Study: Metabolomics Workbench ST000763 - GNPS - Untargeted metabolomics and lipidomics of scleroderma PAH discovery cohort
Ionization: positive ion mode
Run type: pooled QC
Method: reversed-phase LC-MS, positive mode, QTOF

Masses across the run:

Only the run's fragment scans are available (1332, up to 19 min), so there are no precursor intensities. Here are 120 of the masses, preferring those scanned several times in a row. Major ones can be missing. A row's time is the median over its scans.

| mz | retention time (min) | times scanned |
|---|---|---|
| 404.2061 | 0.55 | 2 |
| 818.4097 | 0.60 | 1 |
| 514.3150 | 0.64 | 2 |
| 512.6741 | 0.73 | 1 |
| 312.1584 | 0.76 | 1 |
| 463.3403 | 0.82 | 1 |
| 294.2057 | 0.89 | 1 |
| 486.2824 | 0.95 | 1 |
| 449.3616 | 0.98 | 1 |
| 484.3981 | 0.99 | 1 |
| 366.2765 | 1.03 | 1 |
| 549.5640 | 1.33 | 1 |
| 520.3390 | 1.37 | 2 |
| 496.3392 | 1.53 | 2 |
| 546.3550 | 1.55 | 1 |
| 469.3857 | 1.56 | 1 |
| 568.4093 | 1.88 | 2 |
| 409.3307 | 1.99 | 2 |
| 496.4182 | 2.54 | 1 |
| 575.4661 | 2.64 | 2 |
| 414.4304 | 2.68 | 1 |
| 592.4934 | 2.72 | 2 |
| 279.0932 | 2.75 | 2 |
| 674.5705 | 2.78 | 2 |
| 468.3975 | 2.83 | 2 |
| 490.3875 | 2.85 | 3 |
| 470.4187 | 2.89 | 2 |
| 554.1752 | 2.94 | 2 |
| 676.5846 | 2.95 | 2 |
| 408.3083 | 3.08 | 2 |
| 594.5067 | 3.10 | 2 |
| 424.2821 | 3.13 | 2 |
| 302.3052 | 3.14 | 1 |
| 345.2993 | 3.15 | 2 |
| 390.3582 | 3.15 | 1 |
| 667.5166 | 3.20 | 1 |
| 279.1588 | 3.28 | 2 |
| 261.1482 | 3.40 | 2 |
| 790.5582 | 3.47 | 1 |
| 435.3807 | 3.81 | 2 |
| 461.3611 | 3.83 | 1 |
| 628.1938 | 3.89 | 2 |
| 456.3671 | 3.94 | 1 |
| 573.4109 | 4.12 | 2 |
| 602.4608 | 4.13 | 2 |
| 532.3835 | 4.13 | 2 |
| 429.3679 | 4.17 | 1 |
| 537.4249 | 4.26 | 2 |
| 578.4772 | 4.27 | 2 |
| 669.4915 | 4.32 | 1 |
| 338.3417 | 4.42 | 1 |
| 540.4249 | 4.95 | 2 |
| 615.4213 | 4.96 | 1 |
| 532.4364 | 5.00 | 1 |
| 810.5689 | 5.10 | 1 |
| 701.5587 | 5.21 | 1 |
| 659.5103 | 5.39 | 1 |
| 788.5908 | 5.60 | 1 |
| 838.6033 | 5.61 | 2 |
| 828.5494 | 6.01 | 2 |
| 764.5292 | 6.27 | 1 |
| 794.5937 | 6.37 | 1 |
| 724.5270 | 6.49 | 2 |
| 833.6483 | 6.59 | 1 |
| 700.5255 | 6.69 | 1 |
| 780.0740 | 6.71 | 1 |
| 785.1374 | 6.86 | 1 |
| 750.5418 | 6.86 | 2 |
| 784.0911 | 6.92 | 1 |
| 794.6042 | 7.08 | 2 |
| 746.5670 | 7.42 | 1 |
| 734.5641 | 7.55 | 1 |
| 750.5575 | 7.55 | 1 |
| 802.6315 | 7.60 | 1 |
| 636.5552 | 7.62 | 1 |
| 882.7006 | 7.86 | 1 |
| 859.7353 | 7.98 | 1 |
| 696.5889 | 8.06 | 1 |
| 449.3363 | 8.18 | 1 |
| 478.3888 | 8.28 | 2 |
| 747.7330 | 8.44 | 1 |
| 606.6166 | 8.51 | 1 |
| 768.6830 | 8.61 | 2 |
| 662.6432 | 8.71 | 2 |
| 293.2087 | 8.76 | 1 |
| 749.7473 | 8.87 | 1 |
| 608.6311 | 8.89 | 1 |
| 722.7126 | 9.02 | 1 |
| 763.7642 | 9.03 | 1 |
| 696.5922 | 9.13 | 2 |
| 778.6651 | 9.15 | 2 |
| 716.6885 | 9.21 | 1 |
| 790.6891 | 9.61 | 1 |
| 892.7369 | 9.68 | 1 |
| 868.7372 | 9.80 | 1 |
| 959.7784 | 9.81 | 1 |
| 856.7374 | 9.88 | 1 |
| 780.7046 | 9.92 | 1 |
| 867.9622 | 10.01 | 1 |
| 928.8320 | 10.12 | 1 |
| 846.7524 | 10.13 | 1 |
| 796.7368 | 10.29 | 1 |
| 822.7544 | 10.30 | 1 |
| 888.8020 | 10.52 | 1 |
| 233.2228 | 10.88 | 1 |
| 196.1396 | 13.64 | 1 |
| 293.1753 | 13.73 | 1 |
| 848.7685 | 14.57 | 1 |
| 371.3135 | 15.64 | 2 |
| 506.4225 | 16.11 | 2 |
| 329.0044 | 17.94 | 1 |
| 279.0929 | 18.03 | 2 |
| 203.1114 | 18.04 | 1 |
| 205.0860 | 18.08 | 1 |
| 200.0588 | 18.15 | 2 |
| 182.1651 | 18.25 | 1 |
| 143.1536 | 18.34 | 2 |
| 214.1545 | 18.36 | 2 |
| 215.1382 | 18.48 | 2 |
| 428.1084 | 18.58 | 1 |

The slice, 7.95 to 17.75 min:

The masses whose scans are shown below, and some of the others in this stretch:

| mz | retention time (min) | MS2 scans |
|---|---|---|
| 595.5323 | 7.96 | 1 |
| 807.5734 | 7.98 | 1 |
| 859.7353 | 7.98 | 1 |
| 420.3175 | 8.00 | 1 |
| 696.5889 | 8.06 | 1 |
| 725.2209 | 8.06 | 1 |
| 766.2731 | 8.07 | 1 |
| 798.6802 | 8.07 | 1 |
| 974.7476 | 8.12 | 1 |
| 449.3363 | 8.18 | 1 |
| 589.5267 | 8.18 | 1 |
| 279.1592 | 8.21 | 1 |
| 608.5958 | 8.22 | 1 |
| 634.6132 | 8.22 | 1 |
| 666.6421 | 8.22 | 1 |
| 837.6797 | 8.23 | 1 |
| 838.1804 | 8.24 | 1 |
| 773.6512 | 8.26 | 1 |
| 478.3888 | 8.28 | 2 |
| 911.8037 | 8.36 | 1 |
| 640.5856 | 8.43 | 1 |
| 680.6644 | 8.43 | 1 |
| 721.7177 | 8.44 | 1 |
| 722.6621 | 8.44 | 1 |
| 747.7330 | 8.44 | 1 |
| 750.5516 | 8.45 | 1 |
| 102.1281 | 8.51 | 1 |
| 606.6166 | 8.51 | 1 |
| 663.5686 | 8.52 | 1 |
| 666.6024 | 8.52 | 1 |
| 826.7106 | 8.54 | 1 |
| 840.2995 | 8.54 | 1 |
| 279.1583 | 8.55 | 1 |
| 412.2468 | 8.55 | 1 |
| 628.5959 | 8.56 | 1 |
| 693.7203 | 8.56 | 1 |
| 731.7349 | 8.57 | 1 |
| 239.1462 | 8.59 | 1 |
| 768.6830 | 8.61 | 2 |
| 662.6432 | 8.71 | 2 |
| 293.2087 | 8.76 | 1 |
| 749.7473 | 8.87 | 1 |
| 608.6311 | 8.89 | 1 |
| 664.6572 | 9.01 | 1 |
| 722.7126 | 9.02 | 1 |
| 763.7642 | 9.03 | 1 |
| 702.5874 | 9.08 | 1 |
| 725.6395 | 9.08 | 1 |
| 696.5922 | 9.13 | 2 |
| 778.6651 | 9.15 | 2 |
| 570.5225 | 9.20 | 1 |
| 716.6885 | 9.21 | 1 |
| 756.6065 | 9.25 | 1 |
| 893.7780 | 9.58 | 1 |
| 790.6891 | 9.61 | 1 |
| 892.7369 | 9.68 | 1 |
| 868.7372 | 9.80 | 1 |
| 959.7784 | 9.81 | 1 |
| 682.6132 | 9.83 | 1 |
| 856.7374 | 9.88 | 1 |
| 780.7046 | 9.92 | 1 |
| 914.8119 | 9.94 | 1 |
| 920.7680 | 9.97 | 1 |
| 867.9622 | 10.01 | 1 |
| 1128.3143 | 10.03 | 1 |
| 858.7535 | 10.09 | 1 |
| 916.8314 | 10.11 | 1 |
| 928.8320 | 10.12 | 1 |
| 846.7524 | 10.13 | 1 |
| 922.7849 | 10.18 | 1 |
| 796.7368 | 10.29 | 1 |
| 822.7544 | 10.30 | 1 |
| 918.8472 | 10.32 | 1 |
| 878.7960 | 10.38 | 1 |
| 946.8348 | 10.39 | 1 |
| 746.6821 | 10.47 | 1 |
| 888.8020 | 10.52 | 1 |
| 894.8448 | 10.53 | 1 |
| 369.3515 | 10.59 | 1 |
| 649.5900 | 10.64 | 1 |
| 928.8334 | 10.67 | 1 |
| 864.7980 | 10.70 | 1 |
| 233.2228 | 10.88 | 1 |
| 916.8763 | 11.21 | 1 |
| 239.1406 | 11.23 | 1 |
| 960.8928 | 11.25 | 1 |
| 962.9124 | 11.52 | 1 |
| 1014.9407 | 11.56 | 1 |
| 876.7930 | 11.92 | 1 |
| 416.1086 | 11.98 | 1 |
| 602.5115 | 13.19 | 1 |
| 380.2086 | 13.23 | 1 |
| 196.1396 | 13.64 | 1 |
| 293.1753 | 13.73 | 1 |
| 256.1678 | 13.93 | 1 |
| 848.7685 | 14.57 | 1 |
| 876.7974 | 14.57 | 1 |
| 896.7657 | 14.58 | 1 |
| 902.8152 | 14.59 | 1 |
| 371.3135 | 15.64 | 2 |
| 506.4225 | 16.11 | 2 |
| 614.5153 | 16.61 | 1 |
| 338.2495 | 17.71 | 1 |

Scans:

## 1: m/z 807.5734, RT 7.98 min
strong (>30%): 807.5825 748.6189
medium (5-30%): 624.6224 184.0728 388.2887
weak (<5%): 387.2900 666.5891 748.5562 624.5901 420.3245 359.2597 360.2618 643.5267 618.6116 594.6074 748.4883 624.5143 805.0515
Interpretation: Best ion formula, uncertain: C46H81NO8P+. The selected precursor is its M+1 isotope peak.

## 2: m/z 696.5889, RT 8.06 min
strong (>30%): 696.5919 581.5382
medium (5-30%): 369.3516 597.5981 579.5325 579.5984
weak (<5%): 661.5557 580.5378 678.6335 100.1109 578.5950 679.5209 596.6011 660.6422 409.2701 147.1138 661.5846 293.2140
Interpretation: The ion is C43H79NNaO4+. This ion alone may not settle the call. (p = 0.92)

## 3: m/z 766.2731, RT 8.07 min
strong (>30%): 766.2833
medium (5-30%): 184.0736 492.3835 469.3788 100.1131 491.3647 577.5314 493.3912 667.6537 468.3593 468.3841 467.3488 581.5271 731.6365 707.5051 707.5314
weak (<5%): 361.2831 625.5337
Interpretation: Fragments with one fitting formula: 100.1131 C6H14N+.

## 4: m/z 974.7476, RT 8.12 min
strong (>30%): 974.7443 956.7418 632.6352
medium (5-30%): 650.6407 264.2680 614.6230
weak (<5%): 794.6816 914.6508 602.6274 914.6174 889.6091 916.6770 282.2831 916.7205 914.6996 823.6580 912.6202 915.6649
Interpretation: Level 4: C54H103NO13 | [M+H]+.
Peak assignments: m/z 264.2680 C18H34N+; m/z 614.6230 C42H80NO+; m/z 632.6352 C42H82NO2+; m/z 956.7418 C54H102NO12+ (loss of H2O); m/z 974.7443 C54H104NO13+ (precursor)

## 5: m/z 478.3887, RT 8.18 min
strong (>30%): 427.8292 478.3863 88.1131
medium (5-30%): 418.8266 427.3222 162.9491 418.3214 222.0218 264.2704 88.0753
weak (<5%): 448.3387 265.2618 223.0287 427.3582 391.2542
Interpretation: Best ion formula, uncertain: C29H52NO4+. This scan alone may not settle the call. Some main peaks are unassigned, so the spectrum may be mixed.

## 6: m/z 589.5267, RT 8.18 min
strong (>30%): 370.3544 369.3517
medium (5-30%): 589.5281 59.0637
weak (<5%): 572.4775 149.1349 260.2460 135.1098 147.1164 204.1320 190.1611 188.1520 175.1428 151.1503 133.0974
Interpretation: Best ion formula, uncertain: C37H69N2O3+. This ion alone may not settle the call. (p = 0.54).
Peak assignments: m/z 369.3517 C27H45+; m/z 589.5281 C37H69N2O3+ (precursor)

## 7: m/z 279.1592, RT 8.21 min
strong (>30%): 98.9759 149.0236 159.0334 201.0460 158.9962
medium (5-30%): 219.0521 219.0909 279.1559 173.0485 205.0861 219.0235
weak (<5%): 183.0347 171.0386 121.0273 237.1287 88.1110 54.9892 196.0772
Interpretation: Probably not a sample metabolite as such: calcium adduct ion, CaC10H27N2O4+. (p = 0.73)

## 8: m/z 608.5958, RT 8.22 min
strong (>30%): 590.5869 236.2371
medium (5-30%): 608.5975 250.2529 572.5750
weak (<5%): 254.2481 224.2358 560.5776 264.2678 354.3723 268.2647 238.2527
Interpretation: Tentatively the lipid Cer 39:1;O2 (C39H77NO3, [M+H]+). (p = 0.62).
Peak assignments: m/z 236.2371 C16H30N+; m/z 250.2529 C17H32N+; m/z 254.2481 C16H32NO+; m/z 572.5750 C39H74NO+ (loss of 2 H2O); m/z 590.5869 C39H76NO2+ (loss of H2O); m/z 608.5975 C39H78NO3+ (precursor)

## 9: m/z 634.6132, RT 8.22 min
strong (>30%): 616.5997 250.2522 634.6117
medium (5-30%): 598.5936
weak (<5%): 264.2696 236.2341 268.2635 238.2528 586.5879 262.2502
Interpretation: The ion is C41H80NO3+. This scan alone may not settle the call.

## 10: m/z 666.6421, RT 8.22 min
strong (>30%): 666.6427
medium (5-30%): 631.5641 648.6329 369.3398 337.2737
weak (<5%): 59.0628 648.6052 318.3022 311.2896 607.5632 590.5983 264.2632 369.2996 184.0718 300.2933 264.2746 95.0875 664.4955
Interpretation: Best ion formula, uncertain: C42H84NO4+. This scan alone may not settle the call.

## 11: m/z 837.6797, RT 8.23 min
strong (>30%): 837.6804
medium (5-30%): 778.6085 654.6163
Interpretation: Probably SM 42:1;O2, C47H95N2O6P, as [M+Na]+. (p = 0.86).
Peak assignments: m/z 778.6085 C44H86NNaO6P+ (loss of C3H9N); m/z 837.6804 C47H95N2NaO6P+ (precursor)

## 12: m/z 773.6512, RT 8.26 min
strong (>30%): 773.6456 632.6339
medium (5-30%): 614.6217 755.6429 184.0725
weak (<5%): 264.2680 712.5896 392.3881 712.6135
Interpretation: Precursor loses H2O to 755.6429, C2H8NO4P to 632.6339.

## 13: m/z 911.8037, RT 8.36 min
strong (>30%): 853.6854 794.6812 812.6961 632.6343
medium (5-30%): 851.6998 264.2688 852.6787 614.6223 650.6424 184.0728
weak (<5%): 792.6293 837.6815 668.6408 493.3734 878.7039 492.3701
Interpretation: Best ion formula, uncertain: C54H107N2O8+.

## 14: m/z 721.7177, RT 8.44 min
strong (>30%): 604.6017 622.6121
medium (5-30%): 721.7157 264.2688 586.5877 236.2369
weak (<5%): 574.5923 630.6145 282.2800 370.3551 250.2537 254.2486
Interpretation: Ranked ion formulas (unconfirmed): C46H93N2O3+, score 0.37.

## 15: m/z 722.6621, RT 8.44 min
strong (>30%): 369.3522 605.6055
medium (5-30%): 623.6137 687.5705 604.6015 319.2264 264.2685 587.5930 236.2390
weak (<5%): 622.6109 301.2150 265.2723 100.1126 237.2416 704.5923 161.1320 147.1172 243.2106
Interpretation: Best ion formula, uncertain: C45H88NO5+. (p = 0.57).
Peak assignments: m/z 236.2390 C16H30N+; m/z 264.2685 C18H34N+; m/z 319.2264 C20H31O3+; m/z 369.3522 C27H45+; m/z 604.6015 C40H78NO2+; m/z 605.6055 C44H77+; m/z 622.6109 C40H80NO3+; m/z 623.6137 C44H79O+

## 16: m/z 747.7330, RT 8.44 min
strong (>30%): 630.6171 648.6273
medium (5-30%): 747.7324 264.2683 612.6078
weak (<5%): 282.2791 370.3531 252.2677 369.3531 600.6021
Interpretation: Tentatively the lipid Cer 48:3;O2 (C48H91NO3, [M+NH4]+). (p = 0.64).
Peak assignments: m/z 264.2683 C18H34N+; m/z 630.6171 C42H80NO2+; m/z 648.6273 C42H82NO3+ (loss of C6H13N); m/z 747.7324 C48H95N2O3+ (precursor)

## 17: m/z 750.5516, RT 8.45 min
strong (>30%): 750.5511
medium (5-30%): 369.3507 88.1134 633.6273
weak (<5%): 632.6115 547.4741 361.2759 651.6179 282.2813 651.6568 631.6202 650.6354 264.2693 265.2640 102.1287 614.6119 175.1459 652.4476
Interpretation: Precursor loses C8H13NO5 to 547.4741. Fragments with one fitting formula: 102.1287 C6H16N+.

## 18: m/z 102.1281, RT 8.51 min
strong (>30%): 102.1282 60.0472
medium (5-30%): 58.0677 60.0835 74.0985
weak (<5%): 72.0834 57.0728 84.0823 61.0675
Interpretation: Best ion formula, uncertain: C6H16N+.

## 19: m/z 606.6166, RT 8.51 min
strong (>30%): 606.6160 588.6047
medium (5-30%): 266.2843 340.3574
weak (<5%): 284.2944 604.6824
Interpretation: The ion is C40H80NO2+. (p = 1.00). Likely class: Sphingolipids.
Peak assignments: m/z 266.2843 C18H36N+; m/z 284.2944 C18H38NO+; m/z 340.3574 C22H46NO+; m/z 606.6160 C40H80NO2+ (precursor)
Possible structures for C40H79NO2 [M+H]+ (probability): N-[(E,2S,3R)-3-hydroxyoctadec-4-en-2-yl]docosanamide, CCCCCCCCCCCCCC=CC(O)C(C)NC(=O)CCCCCCCCCCCCCCCCCCCCC 43%; CCCCCCCCCCCCCC=CC(O)CCNC(=O)CCCCCCCCCCCCCCCCCCCCC (in silico) 3%; CCCCCCCCCCCCCC=CCC(CO)NC(=O)CCCCCCCCCCCCCCCCCCCCC (in silico) 3%; something else 51%

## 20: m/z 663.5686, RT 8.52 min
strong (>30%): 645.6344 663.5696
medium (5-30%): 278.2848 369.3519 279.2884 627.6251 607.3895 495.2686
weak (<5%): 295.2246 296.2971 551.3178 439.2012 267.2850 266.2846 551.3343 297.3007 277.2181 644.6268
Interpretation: The ion is C45H75O3+. This scan alone may not settle the call. Some main peaks are unassigned, so the spectrum may be mixed.

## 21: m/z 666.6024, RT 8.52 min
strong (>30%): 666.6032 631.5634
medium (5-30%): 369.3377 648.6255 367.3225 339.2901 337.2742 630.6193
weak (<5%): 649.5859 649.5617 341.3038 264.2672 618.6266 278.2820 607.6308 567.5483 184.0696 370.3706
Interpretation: The ion is C41H80NO5+. This scan alone may not settle the call.

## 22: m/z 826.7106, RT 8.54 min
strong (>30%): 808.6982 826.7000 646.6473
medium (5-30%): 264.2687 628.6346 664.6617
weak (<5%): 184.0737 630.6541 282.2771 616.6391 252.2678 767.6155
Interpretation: The ion is C49H96NO8+.

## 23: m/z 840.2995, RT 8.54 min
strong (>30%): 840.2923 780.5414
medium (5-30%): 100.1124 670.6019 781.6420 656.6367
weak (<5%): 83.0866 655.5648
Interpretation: Fragments with one fitting formula: 100.1124 C6H14N+, 83.0866 C6H11+.

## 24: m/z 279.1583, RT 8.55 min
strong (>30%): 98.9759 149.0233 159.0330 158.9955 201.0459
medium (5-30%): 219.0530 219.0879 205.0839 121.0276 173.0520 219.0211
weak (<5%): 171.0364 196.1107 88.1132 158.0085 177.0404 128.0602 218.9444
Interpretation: Probably not a sample metabolite as such: calcium adduct ion, CaC10H27N2O4+. (p = 0.73)

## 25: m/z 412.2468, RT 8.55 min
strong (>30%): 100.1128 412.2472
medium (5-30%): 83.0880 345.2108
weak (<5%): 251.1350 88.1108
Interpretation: Ranked ion formulas (unconfirmed): C25H34NO4+, score 0.49. Fragments with one fitting formula: 100.1128 C6H14N+.

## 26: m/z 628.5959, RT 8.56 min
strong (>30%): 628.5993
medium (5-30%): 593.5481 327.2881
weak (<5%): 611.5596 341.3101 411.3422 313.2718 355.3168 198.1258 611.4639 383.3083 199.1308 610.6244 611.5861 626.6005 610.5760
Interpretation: Best ion formula, uncertain: C40H79NNaO2+. This ion alone may not settle the call.

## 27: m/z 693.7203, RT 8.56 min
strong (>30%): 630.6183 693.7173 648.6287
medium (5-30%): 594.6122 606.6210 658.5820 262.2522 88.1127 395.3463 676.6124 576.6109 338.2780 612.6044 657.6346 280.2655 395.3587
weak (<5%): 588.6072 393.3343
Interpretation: Reads as inorganic or metal-containing ion. This scan alone may not settle the call. (p = 0.78)

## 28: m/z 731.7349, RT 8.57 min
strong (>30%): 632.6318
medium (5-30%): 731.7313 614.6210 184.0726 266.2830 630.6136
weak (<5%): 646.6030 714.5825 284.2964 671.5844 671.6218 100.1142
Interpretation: Ranked ion formulas (unconfirmed): C48H95N2O2+, score 0.20.

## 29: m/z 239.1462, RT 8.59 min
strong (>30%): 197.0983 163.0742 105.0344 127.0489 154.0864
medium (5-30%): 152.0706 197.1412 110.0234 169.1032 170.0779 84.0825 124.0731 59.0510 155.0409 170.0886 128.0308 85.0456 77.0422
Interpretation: No confident match or formula.

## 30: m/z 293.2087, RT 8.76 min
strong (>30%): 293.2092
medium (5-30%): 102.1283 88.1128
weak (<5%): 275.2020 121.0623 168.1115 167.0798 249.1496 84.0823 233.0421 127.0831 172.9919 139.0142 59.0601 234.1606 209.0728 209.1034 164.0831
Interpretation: Ranked ion formulas (unconfirmed): C14H25N6O+, score 0.34. Fragments with one fitting formula: 102.1283 C6H16N+, 88.1128 C5H14N+, 59.0601 C2H7N2+.

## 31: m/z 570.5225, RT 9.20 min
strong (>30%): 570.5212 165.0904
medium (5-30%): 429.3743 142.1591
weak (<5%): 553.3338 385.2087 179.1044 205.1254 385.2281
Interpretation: Ranked ion formulas (unconfirmed): C38H68NO2+, score 0.86. If right, neutral C38H67NO2, [M+H]+. If C38H68NO2+: assigned ions: 429.3743 C29H49O2+, 165.0904 C10H13O2+, 142.1591 C9H20N+.

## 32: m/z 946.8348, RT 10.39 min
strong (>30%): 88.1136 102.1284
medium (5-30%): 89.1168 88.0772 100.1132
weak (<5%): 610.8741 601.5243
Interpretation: Best ion formula, uncertain: C57H113NNaO7+. This ion alone may not settle the call.

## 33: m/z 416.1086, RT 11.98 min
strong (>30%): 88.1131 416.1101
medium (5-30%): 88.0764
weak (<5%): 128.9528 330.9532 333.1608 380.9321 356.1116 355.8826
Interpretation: Ranked ion formulas (unconfirmed): C17H23NO9P+, score 0.47; C19H18N3O8+, score 0.25. Fragments with one fitting formula: 88.1131 C5H14N+, 88.0764 C4H10NO+.

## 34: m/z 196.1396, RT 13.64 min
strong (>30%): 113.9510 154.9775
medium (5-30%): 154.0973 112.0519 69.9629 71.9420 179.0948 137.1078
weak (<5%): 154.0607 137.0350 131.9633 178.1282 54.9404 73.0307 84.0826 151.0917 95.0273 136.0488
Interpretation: No confident match or formula.

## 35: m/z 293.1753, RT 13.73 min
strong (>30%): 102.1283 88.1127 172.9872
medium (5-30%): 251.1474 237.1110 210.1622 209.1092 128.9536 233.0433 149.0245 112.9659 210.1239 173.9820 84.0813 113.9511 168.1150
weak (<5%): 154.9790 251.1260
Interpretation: Fragments with one fitting formula: 102.1283 C6H16N+, 88.1127 C5H14N+, 84.0813 C5H10N+.

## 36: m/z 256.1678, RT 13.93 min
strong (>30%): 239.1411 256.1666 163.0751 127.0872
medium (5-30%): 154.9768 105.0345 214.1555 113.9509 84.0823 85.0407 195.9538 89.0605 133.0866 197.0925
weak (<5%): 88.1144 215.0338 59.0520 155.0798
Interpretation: Precursor loses NH3 to 239.1411. Fragments with one fitting formula: 133.0866 C6H13O3+, 127.0872 C6H11N2O+, 89.0605 C4H9O2+, 85.0407 C3H5N2O+.

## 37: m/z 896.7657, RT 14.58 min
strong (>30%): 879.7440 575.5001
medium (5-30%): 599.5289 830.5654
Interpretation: Best ion formula, uncertain: C57H102NO6+. (p = 0.82). Likely class: Glycerolipids.
Peak assignments: m/z 879.7440 C57H99O6+ (loss of NH3)

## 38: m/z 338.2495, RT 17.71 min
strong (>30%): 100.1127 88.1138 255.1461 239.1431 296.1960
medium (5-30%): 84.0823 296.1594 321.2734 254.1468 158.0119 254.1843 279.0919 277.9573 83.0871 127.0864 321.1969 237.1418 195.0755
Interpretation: Fragments with one fitting formula: 100.1127 C6H14N+.

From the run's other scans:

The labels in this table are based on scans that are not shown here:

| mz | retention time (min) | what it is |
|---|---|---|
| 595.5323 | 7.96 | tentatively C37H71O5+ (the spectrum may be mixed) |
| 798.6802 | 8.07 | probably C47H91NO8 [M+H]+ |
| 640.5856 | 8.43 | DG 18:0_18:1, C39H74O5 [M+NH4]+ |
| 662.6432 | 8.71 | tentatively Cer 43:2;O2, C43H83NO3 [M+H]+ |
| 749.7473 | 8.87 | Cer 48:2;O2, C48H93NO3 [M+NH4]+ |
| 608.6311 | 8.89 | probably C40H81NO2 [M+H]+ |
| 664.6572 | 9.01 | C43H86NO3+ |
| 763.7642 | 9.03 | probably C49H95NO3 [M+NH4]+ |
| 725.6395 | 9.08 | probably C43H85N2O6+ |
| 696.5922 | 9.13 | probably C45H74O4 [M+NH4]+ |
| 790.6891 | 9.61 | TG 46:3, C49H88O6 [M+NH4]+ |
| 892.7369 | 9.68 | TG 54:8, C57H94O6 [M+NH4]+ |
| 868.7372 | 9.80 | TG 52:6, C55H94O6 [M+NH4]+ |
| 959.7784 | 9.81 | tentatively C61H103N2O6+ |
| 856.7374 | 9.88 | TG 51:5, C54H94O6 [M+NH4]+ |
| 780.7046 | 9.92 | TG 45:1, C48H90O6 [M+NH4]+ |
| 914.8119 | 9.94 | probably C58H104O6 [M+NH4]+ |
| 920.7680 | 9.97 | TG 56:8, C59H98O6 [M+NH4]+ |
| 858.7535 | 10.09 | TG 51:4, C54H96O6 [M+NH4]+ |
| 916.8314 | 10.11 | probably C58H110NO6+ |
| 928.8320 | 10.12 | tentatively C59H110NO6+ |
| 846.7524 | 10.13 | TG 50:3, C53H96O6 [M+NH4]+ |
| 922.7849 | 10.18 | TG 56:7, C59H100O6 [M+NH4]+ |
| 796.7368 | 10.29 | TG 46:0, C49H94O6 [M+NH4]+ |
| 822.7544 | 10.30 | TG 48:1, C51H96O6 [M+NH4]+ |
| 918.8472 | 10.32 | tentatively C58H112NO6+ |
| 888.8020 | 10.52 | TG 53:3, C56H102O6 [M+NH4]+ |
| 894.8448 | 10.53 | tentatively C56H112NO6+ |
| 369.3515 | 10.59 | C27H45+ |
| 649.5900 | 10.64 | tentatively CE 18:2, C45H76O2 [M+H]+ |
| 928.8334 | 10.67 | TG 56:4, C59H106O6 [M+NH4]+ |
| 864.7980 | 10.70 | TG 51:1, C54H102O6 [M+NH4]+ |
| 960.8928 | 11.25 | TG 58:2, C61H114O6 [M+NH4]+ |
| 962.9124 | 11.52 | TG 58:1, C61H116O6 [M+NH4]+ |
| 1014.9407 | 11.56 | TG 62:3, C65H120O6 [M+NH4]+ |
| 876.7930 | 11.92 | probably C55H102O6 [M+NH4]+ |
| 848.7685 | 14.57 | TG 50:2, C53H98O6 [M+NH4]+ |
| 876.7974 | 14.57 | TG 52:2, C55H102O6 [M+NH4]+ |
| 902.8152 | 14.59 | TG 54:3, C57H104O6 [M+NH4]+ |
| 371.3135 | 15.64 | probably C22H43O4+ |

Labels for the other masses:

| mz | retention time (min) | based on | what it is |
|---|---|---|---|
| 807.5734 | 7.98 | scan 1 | perhaps an isotope peak of C46H81NO8P+ |
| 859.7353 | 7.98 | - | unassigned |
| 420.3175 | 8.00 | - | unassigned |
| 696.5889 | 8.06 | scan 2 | probably C43H79NNaO4+ |
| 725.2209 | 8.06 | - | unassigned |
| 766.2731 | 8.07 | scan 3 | unassigned |
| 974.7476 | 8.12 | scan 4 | probably C54H103NO13 [M+H]+ |
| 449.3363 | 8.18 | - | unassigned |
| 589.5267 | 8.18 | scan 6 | tentatively C37H69N2O3+ |
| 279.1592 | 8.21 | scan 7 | probably a calcium adduct ion |
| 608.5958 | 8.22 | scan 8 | tentatively Cer 39:1;O2, C39H77NO3 [M+H]+ |
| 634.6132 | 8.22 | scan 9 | probably C41H80NO3+ |
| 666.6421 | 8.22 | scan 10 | tentatively C42H84NO4+ |
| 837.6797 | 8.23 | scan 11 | likely SM 42:1;O2, C47H95N2O6P [M+Na]+ |
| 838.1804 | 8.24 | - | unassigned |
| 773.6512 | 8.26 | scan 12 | unassigned |
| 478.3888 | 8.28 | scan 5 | tentatively C29H52NO4+ (the spectrum may be mixed) |
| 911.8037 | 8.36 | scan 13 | tentatively C54H107N2O8+ |
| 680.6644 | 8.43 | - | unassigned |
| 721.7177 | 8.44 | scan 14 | unassigned |
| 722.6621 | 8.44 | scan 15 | tentatively C45H88NO5+ |
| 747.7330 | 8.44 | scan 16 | tentatively Cer 48:3;O2, C48H91NO3 [M+NH4]+ |
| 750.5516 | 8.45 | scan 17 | unassigned |
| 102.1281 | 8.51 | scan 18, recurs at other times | tentatively C6H16N+ (perhaps background, or a peak's tail) |
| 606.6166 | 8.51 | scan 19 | C40H80NO2+ |
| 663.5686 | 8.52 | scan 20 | probably C45H75O3+ (the spectrum may be mixed) |
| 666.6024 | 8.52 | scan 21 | probably C41H80NO5+ |
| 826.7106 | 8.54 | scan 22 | probably C49H96NO8+ |
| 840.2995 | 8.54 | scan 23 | unassigned |
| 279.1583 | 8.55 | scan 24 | probably a calcium adduct ion |
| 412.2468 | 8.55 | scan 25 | unassigned |
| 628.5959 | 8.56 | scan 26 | tentatively C40H79NNaO2+ |
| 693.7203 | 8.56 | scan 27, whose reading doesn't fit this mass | unassigned |
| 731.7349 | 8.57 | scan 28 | unassigned |
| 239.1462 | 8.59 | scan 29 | unassigned |
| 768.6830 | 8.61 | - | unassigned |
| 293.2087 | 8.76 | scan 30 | unassigned |
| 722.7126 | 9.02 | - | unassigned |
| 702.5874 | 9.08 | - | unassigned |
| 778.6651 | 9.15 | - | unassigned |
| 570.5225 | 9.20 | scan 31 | unassigned |
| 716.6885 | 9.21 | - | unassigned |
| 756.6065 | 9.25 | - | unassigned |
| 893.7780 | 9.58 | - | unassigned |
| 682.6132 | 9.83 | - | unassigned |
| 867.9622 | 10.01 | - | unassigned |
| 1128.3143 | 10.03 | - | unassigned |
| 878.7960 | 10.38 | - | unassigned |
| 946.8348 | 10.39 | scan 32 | tentatively C57H113NNaO7+ |
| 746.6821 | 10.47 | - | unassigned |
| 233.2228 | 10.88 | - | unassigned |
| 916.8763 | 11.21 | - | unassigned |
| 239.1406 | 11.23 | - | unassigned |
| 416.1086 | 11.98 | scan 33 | unassigned |
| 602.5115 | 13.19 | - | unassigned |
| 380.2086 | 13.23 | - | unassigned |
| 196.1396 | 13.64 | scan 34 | unassigned |
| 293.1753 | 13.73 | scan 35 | unassigned |
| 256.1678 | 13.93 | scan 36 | unassigned |
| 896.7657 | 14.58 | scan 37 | tentatively C57H102NO6+ |
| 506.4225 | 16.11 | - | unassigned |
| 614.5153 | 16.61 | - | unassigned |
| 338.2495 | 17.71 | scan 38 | unassigned |